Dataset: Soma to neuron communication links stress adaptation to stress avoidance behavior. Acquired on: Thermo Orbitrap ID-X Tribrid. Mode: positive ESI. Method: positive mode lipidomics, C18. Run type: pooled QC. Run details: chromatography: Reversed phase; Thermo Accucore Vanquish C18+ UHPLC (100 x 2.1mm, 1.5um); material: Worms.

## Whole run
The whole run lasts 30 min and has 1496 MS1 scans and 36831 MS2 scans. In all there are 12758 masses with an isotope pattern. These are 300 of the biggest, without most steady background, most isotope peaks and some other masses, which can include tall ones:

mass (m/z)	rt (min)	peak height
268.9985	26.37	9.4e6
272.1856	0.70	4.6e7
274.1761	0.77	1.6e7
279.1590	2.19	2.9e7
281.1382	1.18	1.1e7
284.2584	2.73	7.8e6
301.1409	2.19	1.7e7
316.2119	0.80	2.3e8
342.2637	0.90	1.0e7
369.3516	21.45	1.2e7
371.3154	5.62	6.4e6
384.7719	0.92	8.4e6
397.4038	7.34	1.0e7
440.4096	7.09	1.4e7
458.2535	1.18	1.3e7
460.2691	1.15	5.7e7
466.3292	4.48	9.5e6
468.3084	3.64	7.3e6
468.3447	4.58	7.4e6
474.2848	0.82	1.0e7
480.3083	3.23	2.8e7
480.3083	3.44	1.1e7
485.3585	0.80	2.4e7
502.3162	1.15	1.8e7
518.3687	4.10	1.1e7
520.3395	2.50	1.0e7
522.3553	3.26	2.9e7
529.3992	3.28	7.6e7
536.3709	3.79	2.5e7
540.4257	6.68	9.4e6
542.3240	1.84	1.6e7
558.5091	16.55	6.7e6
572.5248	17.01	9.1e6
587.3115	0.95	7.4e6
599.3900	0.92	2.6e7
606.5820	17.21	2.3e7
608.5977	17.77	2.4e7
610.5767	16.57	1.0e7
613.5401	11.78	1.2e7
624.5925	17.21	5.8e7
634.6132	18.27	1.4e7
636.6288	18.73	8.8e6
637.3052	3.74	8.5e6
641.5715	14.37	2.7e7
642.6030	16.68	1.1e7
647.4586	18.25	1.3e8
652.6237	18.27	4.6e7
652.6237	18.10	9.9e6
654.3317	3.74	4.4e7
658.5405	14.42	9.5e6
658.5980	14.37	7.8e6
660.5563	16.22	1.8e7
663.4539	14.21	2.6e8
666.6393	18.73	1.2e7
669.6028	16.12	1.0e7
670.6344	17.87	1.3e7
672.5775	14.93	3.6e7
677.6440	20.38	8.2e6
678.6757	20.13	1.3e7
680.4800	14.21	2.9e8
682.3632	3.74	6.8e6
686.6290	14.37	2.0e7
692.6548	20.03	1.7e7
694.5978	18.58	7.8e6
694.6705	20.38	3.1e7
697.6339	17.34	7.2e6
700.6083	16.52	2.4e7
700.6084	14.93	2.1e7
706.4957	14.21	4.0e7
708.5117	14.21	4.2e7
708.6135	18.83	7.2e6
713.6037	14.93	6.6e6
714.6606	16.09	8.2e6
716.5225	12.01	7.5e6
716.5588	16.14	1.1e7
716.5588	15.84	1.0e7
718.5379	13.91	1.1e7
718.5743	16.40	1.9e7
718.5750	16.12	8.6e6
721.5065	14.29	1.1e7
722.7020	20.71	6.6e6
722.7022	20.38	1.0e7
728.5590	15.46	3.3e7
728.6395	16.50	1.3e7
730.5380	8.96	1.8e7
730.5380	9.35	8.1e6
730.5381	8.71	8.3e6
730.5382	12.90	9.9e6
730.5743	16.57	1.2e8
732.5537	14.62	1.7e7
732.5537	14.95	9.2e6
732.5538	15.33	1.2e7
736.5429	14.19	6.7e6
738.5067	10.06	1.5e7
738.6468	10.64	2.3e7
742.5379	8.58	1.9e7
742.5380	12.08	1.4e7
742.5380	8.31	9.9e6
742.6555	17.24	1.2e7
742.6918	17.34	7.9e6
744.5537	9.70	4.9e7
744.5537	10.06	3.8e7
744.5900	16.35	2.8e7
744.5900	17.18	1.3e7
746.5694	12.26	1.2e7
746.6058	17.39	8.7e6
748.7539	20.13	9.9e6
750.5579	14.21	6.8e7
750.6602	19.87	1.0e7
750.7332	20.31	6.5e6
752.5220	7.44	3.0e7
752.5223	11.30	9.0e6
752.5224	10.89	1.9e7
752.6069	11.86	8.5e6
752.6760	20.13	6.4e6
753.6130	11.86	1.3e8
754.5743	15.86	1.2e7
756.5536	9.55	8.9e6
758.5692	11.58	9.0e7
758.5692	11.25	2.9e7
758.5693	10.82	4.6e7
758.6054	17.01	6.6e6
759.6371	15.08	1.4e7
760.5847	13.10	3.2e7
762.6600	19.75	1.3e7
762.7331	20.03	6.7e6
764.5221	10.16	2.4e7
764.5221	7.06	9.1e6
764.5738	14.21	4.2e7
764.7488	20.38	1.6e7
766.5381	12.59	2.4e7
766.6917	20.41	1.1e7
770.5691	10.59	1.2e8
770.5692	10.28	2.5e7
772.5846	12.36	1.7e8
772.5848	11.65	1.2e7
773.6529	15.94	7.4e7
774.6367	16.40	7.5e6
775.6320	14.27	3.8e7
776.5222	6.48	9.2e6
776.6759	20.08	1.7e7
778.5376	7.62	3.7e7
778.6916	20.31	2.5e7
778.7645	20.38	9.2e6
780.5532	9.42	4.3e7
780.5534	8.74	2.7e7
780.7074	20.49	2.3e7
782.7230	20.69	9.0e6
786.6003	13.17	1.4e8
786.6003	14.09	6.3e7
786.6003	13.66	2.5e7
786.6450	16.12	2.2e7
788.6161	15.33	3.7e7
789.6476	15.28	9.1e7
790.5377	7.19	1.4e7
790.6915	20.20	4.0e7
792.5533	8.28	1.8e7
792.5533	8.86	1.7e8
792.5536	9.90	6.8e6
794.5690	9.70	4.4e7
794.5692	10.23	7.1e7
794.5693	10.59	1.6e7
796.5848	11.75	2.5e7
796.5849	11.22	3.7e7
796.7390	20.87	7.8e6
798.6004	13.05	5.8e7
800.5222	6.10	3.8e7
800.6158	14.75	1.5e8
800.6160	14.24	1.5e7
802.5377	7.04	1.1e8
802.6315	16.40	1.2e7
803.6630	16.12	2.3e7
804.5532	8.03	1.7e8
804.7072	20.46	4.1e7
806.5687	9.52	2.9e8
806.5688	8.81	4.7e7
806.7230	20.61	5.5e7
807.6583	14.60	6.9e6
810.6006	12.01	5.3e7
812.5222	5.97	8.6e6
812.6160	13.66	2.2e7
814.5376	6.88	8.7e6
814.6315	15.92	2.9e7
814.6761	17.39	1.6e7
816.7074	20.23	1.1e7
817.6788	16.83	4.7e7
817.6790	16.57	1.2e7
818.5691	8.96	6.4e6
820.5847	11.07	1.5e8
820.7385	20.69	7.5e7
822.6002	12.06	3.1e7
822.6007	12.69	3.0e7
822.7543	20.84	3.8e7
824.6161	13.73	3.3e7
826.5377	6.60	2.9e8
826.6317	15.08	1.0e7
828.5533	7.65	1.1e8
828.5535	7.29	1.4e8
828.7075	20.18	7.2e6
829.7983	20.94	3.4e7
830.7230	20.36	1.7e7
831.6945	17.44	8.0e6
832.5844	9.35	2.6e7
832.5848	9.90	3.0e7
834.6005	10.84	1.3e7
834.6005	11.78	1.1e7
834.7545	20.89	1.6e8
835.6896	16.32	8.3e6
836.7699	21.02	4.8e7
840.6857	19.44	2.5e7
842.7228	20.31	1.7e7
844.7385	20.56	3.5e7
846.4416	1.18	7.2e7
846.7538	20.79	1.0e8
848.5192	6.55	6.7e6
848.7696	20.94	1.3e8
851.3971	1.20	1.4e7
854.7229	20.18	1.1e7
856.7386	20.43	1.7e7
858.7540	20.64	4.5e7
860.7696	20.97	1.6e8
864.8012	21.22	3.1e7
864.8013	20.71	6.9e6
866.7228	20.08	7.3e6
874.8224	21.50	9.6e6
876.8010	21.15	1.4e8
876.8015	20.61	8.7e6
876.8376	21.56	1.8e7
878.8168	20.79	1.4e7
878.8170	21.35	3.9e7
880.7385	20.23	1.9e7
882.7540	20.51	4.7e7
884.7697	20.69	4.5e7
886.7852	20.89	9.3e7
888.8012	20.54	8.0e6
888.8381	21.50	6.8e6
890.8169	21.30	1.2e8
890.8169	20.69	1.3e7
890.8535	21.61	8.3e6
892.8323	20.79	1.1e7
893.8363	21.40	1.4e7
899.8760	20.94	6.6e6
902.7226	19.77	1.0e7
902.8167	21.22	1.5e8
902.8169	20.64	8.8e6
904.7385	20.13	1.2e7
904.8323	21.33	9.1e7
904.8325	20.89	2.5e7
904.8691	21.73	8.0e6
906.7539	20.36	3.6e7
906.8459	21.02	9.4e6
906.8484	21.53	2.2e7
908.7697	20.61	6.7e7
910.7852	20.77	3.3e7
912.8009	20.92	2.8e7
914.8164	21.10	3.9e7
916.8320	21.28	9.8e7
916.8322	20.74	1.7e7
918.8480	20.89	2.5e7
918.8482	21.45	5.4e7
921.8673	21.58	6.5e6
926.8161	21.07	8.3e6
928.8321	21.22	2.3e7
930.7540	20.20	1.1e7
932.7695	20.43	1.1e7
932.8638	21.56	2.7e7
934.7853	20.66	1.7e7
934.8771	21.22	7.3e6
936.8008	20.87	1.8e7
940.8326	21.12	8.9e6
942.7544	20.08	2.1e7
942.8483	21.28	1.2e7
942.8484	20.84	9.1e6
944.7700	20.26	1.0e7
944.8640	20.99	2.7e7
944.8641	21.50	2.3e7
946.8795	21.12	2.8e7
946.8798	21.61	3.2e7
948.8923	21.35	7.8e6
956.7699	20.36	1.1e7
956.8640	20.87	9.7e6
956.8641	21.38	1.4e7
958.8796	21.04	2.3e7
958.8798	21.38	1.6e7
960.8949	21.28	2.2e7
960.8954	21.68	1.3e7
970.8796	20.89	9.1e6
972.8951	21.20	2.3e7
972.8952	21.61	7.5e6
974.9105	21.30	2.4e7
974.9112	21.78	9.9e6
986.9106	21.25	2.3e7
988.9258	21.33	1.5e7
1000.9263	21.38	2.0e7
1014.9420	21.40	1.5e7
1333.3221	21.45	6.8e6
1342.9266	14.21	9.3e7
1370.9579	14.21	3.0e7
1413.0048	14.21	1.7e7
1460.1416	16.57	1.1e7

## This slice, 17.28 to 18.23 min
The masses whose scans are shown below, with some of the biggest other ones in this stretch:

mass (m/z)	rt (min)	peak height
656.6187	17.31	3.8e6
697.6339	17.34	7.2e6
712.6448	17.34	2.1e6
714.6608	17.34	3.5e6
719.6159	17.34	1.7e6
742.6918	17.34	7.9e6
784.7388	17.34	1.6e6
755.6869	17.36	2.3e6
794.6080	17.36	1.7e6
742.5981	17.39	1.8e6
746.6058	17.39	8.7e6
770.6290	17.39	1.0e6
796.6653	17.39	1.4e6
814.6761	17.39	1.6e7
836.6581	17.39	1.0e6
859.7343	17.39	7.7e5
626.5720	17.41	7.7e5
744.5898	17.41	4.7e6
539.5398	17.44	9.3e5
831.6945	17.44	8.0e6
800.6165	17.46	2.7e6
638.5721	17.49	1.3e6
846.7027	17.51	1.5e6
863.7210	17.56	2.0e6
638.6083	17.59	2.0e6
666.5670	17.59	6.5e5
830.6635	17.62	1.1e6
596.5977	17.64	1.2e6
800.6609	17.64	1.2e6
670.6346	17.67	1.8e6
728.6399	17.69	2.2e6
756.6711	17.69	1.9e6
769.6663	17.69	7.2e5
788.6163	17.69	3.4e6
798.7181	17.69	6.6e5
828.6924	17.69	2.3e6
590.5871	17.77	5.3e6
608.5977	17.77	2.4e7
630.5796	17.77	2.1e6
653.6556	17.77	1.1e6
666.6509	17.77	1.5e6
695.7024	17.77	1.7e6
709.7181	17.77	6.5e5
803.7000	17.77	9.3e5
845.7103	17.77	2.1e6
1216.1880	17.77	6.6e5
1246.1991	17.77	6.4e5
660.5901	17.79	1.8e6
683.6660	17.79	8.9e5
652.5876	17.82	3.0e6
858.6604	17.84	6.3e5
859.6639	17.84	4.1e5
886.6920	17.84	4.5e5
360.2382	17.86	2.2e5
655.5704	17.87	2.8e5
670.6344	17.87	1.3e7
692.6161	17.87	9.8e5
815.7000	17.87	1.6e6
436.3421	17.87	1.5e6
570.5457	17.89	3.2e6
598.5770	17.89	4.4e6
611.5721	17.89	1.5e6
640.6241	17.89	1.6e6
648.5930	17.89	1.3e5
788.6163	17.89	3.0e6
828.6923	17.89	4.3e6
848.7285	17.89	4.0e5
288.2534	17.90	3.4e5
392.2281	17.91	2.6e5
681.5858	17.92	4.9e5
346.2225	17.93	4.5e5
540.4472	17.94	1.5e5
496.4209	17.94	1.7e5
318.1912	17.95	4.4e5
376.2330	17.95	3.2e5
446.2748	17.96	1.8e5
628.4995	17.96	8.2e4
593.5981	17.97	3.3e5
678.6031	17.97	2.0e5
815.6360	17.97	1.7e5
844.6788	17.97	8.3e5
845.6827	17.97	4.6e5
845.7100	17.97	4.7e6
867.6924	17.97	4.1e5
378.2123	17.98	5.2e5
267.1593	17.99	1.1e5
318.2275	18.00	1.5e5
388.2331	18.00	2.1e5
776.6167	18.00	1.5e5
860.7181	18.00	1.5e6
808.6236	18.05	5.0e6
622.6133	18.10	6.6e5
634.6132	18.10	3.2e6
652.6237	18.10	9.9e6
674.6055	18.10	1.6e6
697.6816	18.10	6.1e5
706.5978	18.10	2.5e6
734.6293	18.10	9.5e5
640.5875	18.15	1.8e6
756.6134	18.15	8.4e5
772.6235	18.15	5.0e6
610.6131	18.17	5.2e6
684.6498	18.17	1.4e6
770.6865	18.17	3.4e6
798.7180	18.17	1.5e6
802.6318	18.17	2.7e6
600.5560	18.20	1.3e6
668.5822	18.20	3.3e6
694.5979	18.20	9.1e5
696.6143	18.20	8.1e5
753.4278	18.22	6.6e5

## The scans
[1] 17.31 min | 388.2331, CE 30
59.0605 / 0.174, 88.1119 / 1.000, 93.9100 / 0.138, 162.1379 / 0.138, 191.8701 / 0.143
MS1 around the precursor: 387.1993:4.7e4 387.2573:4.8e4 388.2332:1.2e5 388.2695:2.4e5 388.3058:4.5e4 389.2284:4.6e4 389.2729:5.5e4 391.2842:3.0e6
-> Tentative composition C19H34NO7+. This ion alone may not settle the call. Estimated probability 0.66. The spectrum may be mixed.
Annotated peaks: 88.1119: C5H14N+

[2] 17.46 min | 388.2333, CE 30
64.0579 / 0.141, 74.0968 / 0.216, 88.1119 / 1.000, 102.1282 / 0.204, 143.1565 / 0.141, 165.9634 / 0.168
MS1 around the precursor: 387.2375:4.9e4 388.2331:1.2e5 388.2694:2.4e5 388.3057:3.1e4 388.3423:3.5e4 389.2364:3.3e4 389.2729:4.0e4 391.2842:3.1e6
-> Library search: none. No confident formula. Small ions: 88.1119 C5H14N+, 74.0968 C4H12N+. The spectrum may be mixed.

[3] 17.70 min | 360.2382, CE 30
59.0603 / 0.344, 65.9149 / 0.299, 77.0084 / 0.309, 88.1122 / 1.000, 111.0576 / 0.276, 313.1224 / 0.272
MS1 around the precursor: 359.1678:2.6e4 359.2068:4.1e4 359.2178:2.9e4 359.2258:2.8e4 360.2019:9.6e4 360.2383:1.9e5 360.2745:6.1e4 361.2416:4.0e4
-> Tentative composition C18H34NO6+. This scan alone may not settle the call. Some main peaks are unassigned, so the spectrum may be mixed.

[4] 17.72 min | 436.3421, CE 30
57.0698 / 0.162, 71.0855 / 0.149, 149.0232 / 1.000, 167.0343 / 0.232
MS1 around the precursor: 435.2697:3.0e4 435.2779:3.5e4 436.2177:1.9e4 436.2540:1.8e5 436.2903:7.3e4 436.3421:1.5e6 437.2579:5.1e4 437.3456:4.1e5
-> Likely formula C26H42O4 ([M+NH4]+, ion C26H46NO4+). Estimated probability 0.93. Likely class: Benzene and substituted derivatives.
Annotated peaks: 167.0343: C8H7O4+; 149.0232: C8H5O3+; 71.0855: C5H11+; 57.0698: C4H9+
Candidates for C26H42O4 [M+NH4]+, with the chance of each: 0.11 Dinonyl phthalate, CCCCCCCCCOC(=O)c1ccccc1C(=O)OCCCCCCCCC; 0.05 Octyl decyl phthalate, CCCCCCCCCCOC(=O)c1ccccc1C(=O)OCCCCCCCC; 0.04 1-O-heptyl 2-O-undecyl benzene-1,2-dicarboxylate, CCCCCCCCCCCOC(=O)c1ccccc1C(=O)OCCCCCCC; 0.03 bis(2-ethylheptyl) benzene-1,2-dicarboxylate, CCCCCC(CC)COC(=O)c1ccccc1C(=O)OCC(CC)CCCCC; 0.77 other

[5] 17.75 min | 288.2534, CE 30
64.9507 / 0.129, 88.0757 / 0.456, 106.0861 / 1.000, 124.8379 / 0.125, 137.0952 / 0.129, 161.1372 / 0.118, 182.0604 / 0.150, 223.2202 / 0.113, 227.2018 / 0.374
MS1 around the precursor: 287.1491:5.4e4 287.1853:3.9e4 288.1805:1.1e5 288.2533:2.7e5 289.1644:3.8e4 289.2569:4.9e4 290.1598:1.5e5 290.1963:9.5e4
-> [M+H]+ of C16H33NO3; a weak lead is Lauryl diethanolamide, CCCCCCCCCCCC(=O)N(CCO)CCO or something close to it. Estimated probability 0.52. Likely class: Fatty Acyls. This scan alone may not settle the call.
Annotated peaks: 137.0952: C9H13O+; 106.0861: C4H12NO2+ (C12H22O lost); 88.0757: C4H10NO+

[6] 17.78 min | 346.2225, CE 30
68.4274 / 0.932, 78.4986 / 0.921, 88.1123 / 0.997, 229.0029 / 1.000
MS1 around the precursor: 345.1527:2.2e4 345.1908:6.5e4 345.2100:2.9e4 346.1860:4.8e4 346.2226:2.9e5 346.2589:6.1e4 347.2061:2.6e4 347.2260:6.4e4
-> Tentative composition C17H32NO6+. This scan alone may not settle the call. Some main peaks are unassigned, so the spectrum may be mixed.

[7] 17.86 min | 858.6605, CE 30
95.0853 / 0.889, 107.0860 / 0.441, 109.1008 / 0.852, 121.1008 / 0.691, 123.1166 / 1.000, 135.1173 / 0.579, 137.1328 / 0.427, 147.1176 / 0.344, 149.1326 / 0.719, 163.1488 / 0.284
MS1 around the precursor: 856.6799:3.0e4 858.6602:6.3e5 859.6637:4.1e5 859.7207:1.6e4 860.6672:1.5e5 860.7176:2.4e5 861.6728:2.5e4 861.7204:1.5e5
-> Likely formula C55H84O6 ([M+NH4]+, ion C55H88NO6+). Estimated probability 0.88.
Annotated peaks: 163.1488: C12H19+; 149.1326: C11H17+; 137.1328: C10H17+; 135.1173: C10H15+; 123.1166: C9H15+; 121.1008: C9H13+; 109.1008: C8H13+; 107.0860: C8H11+; 95.0853: C7H11+

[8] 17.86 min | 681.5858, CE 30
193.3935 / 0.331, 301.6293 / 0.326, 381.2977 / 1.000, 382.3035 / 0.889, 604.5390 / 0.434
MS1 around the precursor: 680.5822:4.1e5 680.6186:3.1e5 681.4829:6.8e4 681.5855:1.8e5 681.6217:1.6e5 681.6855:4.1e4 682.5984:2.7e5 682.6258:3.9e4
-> Composition C41H78NO6+; not identified further. The selected precursor is its M+1 isotope peak. The spectrum may be mixed.

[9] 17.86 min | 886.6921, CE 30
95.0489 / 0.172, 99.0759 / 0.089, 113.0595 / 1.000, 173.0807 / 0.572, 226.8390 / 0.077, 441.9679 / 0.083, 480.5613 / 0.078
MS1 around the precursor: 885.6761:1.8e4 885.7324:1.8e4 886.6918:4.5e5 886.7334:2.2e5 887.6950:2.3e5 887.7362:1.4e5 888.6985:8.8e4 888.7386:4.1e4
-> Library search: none. No confident formula. Small ions: 173.0807 C8H13O4+, 113.0595 C6H9O2+, 95.0489 C6H7O+.

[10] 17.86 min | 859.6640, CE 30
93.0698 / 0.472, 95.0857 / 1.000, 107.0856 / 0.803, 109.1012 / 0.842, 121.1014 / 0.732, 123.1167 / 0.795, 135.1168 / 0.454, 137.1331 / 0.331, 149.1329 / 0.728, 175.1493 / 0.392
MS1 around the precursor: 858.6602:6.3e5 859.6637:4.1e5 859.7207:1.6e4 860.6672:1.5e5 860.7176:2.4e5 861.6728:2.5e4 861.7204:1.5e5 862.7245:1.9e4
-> Likely formula C55H84O6 ([M+NH4]+, ion C55H88NO6+). The selected precursor is its M+1 isotope peak. Estimated probability 0.83.

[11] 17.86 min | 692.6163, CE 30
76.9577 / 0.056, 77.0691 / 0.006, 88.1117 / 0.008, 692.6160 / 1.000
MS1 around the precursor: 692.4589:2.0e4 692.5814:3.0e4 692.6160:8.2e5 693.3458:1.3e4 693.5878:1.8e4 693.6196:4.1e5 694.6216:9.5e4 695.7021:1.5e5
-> Composition C41H83NNaO5+; not identified further. This ion alone may not settle the call.

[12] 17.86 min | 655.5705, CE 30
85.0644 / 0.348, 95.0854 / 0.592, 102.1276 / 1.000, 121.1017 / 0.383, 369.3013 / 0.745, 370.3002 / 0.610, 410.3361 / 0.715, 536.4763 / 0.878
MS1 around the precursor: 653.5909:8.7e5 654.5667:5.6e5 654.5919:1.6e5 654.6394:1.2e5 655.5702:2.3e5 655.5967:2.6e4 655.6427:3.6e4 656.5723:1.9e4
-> Tentative composition C39H76NO6+. The selected precursor is its M+1 isotope peak.

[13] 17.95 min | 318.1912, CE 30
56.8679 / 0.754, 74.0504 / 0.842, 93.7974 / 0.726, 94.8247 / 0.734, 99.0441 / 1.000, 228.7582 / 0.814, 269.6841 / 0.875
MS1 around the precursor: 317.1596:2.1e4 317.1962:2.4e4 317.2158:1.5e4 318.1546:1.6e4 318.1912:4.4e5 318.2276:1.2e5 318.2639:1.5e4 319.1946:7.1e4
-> Composition C15H28NO6+; not identified further. This scan alone may not settle the call. Some main peaks are unassigned, so the spectrum may be mixed.

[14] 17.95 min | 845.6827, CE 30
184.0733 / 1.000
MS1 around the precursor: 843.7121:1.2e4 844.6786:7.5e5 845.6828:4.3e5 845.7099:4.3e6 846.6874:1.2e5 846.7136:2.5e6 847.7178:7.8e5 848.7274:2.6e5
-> [M+H]+ of PC 40:1, C48H94NO8P. The selected precursor is its M+1 isotope peak. Estimated probability 0.93. The spectrum may be mixed.

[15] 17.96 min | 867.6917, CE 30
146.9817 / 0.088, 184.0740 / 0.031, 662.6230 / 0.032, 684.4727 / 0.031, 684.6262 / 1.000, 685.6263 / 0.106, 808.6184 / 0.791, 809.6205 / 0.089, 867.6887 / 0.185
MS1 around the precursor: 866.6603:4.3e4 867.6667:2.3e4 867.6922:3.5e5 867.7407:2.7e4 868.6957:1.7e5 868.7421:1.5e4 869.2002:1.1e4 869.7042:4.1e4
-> Likely the lipid SM 43:1;O3 (C48H97N2O7P, [M+Na]+). Estimated probability 0.79.
Annotated peaks: 867.6887: C48H97N2NaO7P+ precursor; 808.6184: C45H88NNaO7P+ (C3H9N lost); 146.9817: C2H5NaO4P+

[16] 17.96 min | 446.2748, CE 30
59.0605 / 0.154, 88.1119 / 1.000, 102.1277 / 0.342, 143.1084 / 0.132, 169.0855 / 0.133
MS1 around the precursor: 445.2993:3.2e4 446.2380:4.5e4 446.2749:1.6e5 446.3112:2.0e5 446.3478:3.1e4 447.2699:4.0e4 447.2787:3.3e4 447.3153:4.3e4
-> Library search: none. No confident formula. Small ions: 102.1277 C6H16N+, 88.1119 C5H14N+, 59.0605 C2H7N2+. The spectrum may be mixed.

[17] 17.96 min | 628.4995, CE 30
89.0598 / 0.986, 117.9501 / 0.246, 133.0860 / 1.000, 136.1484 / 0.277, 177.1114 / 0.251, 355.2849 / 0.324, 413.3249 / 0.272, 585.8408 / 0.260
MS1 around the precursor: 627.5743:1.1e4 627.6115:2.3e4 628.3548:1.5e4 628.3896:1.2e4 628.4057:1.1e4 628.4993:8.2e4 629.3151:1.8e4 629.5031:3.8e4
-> Tentative composition C32H70NO10+. This scan alone may not settle the call. Estimated probability 0.70.
Annotated peaks: 177.1114: C8H17O4+; 133.0860: C6H13O3+; 89.0598: C4H9O2+
Candidates for C32H66O10 [M+NH4]+, with the chance of each: 0.19 CCCCCCCCCCCCCCOCCOCCOCCOCCOCCOCCOCCOCCOCCO; 0.05 CCCCCCCCOCCOCCOCCOCCOCCOCCOCCOCCOCCOCCCCCC; 0.05 CCCCCCCOCCOCCOCCOCCOCCOCCOCCOCCOCCOCCCCCCC; 0.71 other

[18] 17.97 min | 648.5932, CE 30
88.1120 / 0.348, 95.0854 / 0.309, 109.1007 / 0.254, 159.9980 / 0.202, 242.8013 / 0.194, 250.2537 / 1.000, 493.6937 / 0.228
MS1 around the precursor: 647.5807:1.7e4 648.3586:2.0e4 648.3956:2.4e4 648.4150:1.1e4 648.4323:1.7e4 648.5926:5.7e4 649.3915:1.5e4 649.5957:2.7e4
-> Tentative composition C41H78NO4+. This scan alone may not settle the call. The spectrum may be mixed.

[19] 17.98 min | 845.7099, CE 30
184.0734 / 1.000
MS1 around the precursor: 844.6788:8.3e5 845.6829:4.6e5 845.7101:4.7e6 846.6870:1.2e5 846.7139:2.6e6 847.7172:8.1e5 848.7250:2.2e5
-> Appears at about the same time as scan 15, and together they fit one molecule, C48H97N2O7P, as [M+Na]+ there and [M+H]+ here. The ion is then C48H98N2O7P+.
Annotated peaks: 184.0734: C5H15NO4P+

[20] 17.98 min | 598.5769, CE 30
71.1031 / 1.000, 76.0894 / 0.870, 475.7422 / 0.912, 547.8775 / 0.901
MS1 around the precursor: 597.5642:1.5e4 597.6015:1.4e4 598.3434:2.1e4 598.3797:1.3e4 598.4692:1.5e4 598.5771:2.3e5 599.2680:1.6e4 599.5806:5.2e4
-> Tentative composition C37H76NO4+. This scan alone may not settle the call. Some main peaks are unassigned, so the spectrum may be mixed.

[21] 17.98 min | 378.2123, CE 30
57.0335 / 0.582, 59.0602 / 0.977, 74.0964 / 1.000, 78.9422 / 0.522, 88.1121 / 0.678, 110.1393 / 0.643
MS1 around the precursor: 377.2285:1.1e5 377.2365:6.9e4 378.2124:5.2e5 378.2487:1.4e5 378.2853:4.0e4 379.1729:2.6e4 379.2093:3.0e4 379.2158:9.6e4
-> Composition C17H32NO8+; not identified further. This scan alone may not settle the call. Estimated probability 0.94.
Annotated peaks: 57.0335: C3H5O+

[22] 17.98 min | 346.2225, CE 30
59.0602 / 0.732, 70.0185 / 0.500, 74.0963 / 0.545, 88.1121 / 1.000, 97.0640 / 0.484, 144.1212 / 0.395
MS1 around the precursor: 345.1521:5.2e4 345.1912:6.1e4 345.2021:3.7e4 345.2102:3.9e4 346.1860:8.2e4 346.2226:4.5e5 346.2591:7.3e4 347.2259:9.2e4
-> Composition C17H32NO6+; not identified further. This scan alone may not settle the call. Estimated probability 0.91.
Annotated peaks: 97.0640: C6H9O+; 88.1121: C5H14N+; 74.0963: C4H12N+

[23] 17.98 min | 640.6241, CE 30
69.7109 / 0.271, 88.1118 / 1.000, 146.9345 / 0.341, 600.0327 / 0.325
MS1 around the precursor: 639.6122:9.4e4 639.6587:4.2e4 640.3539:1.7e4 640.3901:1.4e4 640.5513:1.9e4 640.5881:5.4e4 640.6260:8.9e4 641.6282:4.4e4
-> Tentative composition C40H82NO4+. Estimated probability 0.72. The spectrum may be mixed.

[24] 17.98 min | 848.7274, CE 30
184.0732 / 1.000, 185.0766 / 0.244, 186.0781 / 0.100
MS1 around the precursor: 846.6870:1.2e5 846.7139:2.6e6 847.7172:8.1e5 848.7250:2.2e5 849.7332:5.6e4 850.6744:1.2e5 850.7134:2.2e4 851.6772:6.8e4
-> Tentative composition C48H100N2O7P+. The selected precursor is its M+1 isotope peak. Estimated probability 0.81.

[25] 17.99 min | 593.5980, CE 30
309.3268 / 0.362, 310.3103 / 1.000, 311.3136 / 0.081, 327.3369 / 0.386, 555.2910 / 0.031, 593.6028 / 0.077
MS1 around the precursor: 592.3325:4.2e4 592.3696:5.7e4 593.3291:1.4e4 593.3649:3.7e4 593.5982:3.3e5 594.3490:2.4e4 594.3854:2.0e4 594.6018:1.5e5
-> Composition C38H77N2O2+; not identified further. Estimated probability 1.00. Likely class: Fatty Acyls.
Annotated peaks: 593.6028: C38H77N2O2+ precursor; 327.3369: C20H43N2O+; 310.3103: C20H40NO+; 309.3268: C20H41N2+

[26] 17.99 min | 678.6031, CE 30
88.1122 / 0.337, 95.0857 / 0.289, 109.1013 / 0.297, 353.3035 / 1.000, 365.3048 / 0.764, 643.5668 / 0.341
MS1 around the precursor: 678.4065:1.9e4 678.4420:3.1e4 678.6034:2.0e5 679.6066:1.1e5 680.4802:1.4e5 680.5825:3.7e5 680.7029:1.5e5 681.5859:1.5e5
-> Composition C42H80NO5+; not identified further. Estimated probability 1.00. Likely class: Glycerolipids.
Annotated peaks: 643.5668: C42H75O4+ (H2O + NH3 lost); 365.3048: C23H41O3+; 353.3035: C22H41O3+; 109.1013: C8H13+; 95.0857: C7H11+

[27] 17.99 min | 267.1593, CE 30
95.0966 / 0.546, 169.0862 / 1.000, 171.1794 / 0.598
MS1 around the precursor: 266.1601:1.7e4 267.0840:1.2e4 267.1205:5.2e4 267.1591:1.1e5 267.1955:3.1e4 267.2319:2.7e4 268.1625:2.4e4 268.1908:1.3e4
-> Composition C15H23O4+; not identified further. This scan alone may not settle the call. The spectrum may be mixed.

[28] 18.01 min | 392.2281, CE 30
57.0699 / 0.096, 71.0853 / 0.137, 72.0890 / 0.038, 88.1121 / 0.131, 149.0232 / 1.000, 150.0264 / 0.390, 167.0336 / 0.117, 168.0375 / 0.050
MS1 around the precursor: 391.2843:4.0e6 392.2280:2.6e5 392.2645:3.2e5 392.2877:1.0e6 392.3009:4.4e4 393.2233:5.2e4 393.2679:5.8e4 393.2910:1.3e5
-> Tentative composition C18H34NO8+. This ion alone may not settle the call. Estimated probability 0.50. The spectrum may be mixed.
Annotated peaks: 167.0336: C8H7O4+; 149.0232: C8H5O3+; 88.1121: C5H14N+; 71.0853: C5H11+; 57.0699: C4H9+

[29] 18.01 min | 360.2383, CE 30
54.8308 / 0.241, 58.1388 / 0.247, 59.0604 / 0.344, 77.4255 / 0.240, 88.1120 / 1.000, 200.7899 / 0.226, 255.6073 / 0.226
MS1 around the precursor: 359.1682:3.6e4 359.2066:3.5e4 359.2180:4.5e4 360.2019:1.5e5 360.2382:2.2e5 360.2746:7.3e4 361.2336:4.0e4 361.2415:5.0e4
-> Tentative composition C18H34NO6+. This scan alone may not settle the call. Some main peaks are unassigned, so the spectrum may be mixed. The spectrum may be mixed.

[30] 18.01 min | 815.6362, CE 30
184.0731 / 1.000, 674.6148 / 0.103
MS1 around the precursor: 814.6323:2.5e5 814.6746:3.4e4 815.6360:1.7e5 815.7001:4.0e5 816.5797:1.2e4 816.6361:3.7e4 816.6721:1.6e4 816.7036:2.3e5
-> Composition C46H89NO8P+; not identified further. Estimated probability 0.95. Likely class: Glycerophospholipids. The selected precursor is its M+1 isotope peak. The spectrum may be mixed.

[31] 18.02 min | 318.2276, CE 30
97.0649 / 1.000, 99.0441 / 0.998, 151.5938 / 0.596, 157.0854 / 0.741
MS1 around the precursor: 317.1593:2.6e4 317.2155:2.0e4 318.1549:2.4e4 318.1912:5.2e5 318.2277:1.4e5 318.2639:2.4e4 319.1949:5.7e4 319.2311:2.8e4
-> Tentative composition C16H32NO5+. Estimated probability 0.64. The spectrum may be mixed.
Annotated peaks: 157.0854: C8H13O3+ (C8H19NO2 lost); 99.0441: C5H7O2+; 97.0649: C6H9O+

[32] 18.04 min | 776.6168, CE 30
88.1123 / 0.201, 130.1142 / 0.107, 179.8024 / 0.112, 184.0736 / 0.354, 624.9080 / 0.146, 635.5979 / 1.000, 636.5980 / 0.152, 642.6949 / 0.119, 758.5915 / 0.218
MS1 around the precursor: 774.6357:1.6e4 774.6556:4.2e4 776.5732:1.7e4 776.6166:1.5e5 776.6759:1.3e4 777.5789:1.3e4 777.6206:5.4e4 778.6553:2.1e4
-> Composition C43H87NO8P+; not identified further. Estimated probability 0.98. Likely class: Glycerophospholipids.
Annotated peaks: 635.5979: C41H79O4+ (C2H8NO4P lost); 184.0736: C5H15NO4P+; 88.1123: C5H14N+

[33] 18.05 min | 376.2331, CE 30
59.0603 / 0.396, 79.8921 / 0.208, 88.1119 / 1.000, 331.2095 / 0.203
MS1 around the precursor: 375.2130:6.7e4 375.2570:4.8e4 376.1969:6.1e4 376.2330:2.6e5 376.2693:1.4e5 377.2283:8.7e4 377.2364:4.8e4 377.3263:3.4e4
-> Tentative composition C18H34NO7+. This ion alone may not settle the call. Estimated probability 0.63.
Annotated peaks: 88.1119: C5H14N+

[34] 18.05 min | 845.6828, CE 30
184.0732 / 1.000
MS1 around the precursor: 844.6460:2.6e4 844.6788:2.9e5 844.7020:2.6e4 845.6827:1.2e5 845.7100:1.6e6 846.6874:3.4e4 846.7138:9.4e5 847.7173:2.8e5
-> [M+H]+ of PC 40:1, C48H94NO8P. The selected precursor is its M+1 isotope peak. Estimated probability 0.93. The spectrum may be mixed.

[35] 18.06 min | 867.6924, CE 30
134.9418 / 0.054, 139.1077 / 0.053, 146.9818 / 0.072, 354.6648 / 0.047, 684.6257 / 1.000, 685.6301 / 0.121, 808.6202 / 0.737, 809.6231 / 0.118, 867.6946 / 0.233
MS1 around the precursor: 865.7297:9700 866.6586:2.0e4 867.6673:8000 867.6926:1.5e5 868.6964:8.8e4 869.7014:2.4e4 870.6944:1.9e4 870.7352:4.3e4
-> Likely the lipid SM 43:1;O3 (C48H97N2O7P, [M+Na]+). Estimated probability 0.79.
Annotated peaks: 867.6946: C48H97N2NaO7P+ precursor; 684.6257: C43H83NNaO3+ (C5H14NO4P lost); 146.9818: C2H5NaO4P+

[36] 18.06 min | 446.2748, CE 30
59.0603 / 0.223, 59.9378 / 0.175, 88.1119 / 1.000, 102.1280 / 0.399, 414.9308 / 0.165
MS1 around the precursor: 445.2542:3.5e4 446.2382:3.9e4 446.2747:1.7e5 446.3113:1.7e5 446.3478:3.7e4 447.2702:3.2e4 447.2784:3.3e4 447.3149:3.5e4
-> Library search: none. No confident formula. Small ions: 102.1280 C6H16N+, 88.1119 C5H14N+, 59.0603 C2H7N2+. The spectrum may be mixed.

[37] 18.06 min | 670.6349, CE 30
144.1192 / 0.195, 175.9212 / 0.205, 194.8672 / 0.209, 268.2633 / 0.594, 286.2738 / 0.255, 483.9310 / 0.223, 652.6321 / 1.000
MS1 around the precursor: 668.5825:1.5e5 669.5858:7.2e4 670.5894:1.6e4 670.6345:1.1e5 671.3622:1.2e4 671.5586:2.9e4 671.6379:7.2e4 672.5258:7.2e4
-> Composition C41H84NO5+; not identified further. This scan alone may not settle the call.

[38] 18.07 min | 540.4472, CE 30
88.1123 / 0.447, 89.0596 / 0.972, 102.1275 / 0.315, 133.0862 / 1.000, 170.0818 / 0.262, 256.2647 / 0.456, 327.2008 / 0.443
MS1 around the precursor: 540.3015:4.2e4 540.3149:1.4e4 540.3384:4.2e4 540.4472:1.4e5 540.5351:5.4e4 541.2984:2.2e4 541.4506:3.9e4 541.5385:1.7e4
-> Tentative composition C28H62NO8+. Estimated probability 0.69. Likely class: Organooxygen compounds. The spectrum may be mixed.
Annotated peaks: 327.2008: C14H31O8+; 170.0818: C8H12NO3+

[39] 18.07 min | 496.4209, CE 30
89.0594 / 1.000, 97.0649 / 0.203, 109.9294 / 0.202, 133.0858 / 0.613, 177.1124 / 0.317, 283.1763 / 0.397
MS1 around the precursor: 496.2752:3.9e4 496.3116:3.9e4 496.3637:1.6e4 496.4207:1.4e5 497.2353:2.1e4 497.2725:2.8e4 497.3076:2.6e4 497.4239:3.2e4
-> Likely formula C26H54O7 ([M+NH4]+, ion C26H58NO7+). Estimated probability 0.90. Likely class: Organooxygen compounds.
Annotated peaks: 97.0649: C6H9O+

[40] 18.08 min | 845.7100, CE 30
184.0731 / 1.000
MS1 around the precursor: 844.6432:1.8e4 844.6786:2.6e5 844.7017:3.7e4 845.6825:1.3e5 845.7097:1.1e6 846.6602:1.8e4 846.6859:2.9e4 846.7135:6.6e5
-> Appears at about the same time as scan 15, and together they fit one molecule, C48H97N2O7P, as [M+Na]+ there and [M+H]+ here. So this ion is probably C48H98N2O7P+.
Annotated peaks: 184.0731: C5H15NO4P+

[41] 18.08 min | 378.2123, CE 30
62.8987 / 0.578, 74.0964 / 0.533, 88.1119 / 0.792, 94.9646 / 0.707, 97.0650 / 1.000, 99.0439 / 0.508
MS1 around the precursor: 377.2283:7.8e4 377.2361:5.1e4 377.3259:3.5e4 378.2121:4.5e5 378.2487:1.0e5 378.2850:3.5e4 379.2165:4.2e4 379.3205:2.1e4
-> Composition C17H32NO8+; not identified further. This scan alone may not settle the call. Estimated probability 0.94.
Annotated peaks: 99.0439: C5H7O2+; 97.0650: C6H9O+

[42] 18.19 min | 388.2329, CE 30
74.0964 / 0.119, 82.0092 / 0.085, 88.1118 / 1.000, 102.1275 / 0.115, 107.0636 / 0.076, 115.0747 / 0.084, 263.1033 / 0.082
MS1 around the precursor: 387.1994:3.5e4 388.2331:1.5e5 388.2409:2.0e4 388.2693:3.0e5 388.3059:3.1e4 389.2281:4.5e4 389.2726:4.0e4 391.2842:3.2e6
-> Tentative composition C19H34NO7+. This ion alone may not settle the call. Estimated probability 0.66. The spectrum may be mixed.
Annotated peaks: 115.0747: C6H11O2+; 102.1275: C6H16N+; 88.1118: C5H14N+; 74.0964: C4H12N+

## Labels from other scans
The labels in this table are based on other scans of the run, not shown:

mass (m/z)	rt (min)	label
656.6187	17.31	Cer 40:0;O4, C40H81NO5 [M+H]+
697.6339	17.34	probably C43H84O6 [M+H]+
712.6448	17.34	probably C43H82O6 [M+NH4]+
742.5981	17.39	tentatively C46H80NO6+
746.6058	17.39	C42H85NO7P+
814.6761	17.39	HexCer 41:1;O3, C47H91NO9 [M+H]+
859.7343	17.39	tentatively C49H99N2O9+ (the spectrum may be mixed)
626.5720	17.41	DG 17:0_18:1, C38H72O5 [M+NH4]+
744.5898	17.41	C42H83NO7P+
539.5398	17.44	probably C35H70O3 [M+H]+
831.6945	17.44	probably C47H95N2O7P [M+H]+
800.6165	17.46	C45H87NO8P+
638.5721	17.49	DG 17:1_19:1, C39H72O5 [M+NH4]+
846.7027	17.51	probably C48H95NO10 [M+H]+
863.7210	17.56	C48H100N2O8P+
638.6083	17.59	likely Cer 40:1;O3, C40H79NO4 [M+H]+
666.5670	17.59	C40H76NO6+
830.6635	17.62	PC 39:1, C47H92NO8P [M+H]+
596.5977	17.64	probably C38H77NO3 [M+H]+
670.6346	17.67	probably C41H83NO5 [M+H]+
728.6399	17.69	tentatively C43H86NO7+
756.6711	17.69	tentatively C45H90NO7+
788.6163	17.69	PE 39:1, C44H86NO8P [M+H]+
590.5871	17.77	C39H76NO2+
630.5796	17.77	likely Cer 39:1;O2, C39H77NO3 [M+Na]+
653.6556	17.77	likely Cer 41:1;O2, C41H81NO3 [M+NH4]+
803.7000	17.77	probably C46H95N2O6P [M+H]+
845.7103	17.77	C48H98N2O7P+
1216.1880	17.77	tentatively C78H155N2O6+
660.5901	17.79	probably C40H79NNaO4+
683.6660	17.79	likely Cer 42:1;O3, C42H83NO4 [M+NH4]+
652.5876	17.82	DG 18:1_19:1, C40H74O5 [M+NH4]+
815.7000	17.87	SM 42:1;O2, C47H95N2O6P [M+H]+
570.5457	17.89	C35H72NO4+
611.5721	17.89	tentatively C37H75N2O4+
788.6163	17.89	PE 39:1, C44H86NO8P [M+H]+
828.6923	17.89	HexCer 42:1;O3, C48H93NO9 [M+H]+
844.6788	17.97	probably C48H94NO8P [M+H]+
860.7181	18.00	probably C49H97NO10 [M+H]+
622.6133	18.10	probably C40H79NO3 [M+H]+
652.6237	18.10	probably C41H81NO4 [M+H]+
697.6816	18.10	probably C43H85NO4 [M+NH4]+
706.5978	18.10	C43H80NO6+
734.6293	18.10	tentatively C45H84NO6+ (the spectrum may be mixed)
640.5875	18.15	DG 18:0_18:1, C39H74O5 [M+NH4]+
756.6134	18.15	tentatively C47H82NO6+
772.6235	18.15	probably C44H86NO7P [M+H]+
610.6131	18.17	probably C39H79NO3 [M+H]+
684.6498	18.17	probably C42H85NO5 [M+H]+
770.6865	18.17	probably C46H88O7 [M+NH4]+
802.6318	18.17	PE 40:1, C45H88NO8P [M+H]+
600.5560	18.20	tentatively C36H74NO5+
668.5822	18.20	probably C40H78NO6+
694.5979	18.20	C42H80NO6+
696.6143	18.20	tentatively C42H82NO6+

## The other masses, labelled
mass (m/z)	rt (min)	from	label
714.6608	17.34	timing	probably [M+NH4]+ of the molecule that gives 697.6339 (C43H84O6)
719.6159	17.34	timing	probably [M+Na]+ of the molecule that gives 697.6339 (C43H84O6)
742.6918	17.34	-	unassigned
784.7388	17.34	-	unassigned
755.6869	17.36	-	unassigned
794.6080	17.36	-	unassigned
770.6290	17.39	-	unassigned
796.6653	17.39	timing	probably [M+H-H2O]+ of the molecule that gives 814.6761 (HexCer 41:1;O3)
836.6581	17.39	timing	probably [M+Na]+ of the molecule that gives 814.6761 (HexCer 41:1;O3)
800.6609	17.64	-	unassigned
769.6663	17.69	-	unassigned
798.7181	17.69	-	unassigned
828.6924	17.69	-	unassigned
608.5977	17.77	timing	probably [M+H]+ of the molecule that gives 630.5796 (likely Cer 39:1;O2)
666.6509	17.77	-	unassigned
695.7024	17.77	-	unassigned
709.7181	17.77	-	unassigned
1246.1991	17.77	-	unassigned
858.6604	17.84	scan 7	probably C55H84O6 [M+NH4]+
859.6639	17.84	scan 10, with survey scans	probably an isotope peak of 858.6604
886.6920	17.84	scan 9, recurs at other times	unassigned (perhaps background, or a peak's tail)
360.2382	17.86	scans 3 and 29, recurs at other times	tentatively C18H34NO6+ (the spectrum may be mixed) (perhaps background, or a peak's tail)
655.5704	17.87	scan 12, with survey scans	probably an isotope peak of 654.5670
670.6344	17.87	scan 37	probably C41H84NO5+
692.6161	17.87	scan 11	probably C41H83NNaO5+
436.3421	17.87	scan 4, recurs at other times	probably C26H42O4 [M+NH4]+ (perhaps background, or a peak's tail)
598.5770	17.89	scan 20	tentatively C37H76NO4+ (the spectrum may be mixed)
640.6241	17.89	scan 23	tentatively C40H82NO4+ (the spectrum may be mixed)
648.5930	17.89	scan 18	tentatively C41H78NO4+ (the spectrum may be mixed)
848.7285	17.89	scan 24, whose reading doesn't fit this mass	unassigned
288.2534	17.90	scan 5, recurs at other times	tentatively Lauryl diethanolamide or an isomer, C16H33NO3 [M+H]+, usually a lab contaminant (perhaps background, or a peak's tail)
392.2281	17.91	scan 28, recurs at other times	tentatively C18H34NO8+ (the spectrum may be mixed) (perhaps background, or a peak's tail)
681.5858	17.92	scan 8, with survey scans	probably an isotope peak of 680.5823
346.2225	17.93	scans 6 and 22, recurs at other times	tentatively C17H32NO6+ (the spectrum may be mixed) (perhaps background, or a peak's tail)
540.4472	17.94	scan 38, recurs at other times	tentatively C28H62NO8+ (the spectrum may be mixed) (perhaps background, or a peak's tail)
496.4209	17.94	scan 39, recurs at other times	probably C26H54O7 [M+NH4]+ (perhaps background, or a peak's tail)
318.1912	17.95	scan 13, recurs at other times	probably C15H28NO6+ (the spectrum may be mixed) (perhaps background, or a peak's tail)
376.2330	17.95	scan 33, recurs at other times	tentatively C18H34NO7+ (perhaps background, or a peak's tail)
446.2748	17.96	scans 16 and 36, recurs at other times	unassigned (perhaps background, or a peak's tail)
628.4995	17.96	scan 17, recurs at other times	tentatively C32H70NO10+ (perhaps background, or a peak's tail)
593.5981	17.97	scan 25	C38H77N2O2+
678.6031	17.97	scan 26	C42H80NO5+
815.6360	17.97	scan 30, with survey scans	probably an isotope peak of 814.6322
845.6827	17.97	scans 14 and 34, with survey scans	probably an isotope peak of 844.6788
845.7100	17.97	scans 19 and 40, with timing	probably [M+H]+ of the molecule that gives 867.6924 (likely SM 43:1;O3)
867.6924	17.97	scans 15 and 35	likely SM 43:1;O3, C48H97N2O7P [M+Na]+
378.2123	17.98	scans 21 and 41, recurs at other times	probably C17H32NO8+ (perhaps background, or a peak's tail)
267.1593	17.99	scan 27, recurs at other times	probably C15H23O4+ (the spectrum may be mixed) (perhaps background, or a peak's tail)
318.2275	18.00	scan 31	tentatively C16H32NO5+ (the spectrum may be mixed)
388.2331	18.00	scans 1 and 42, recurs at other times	tentatively C19H34NO7+ (the spectrum may be mixed) (perhaps background, or a peak's tail)
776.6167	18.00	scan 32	C43H87NO8P+
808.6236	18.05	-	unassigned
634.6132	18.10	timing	probably [M+H-H2O]+ of the molecule that gives 652.6237 (C41H81NO4)
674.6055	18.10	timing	probably [M+Na]+ of the molecule that gives 652.6237 (C41H81NO4)
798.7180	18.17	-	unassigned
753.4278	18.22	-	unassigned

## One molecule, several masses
- At 17.34 min, 3 masses probably come from one molecule, C43H84O6: 697.6339 [M+H]+, 719.6159 [M+Na]+ and 714.6608 [M+NH4]+.
- At 17.39 min, 3 masses probably come from one molecule, HexCer 41:1;O3 (C47H91NO9): 814.6761 [M+H]+, 836.6581 [M+Na]+ and 796.6653 [M+H-H2O]+.
- At 17.77 min, 2 masses probably come from one molecule, likely Cer 39:1;O2 (C39H77NO3): 630.5796 [M+Na]+ and 608.5977 [M+H]+.
- At 17.97 min, 2 masses probably come from one molecule, likely SM 43:1;O3 (C48H97N2O7P): 867.6924 [M+Na]+ and 845.7100 [M+H]+.
- At 18.10 min, 3 masses probably come from one molecule, C41H81NO4: 652.6237 [M+H]+, 674.6055 [M+Na]+ and 634.6132 [M+H-H2O]+.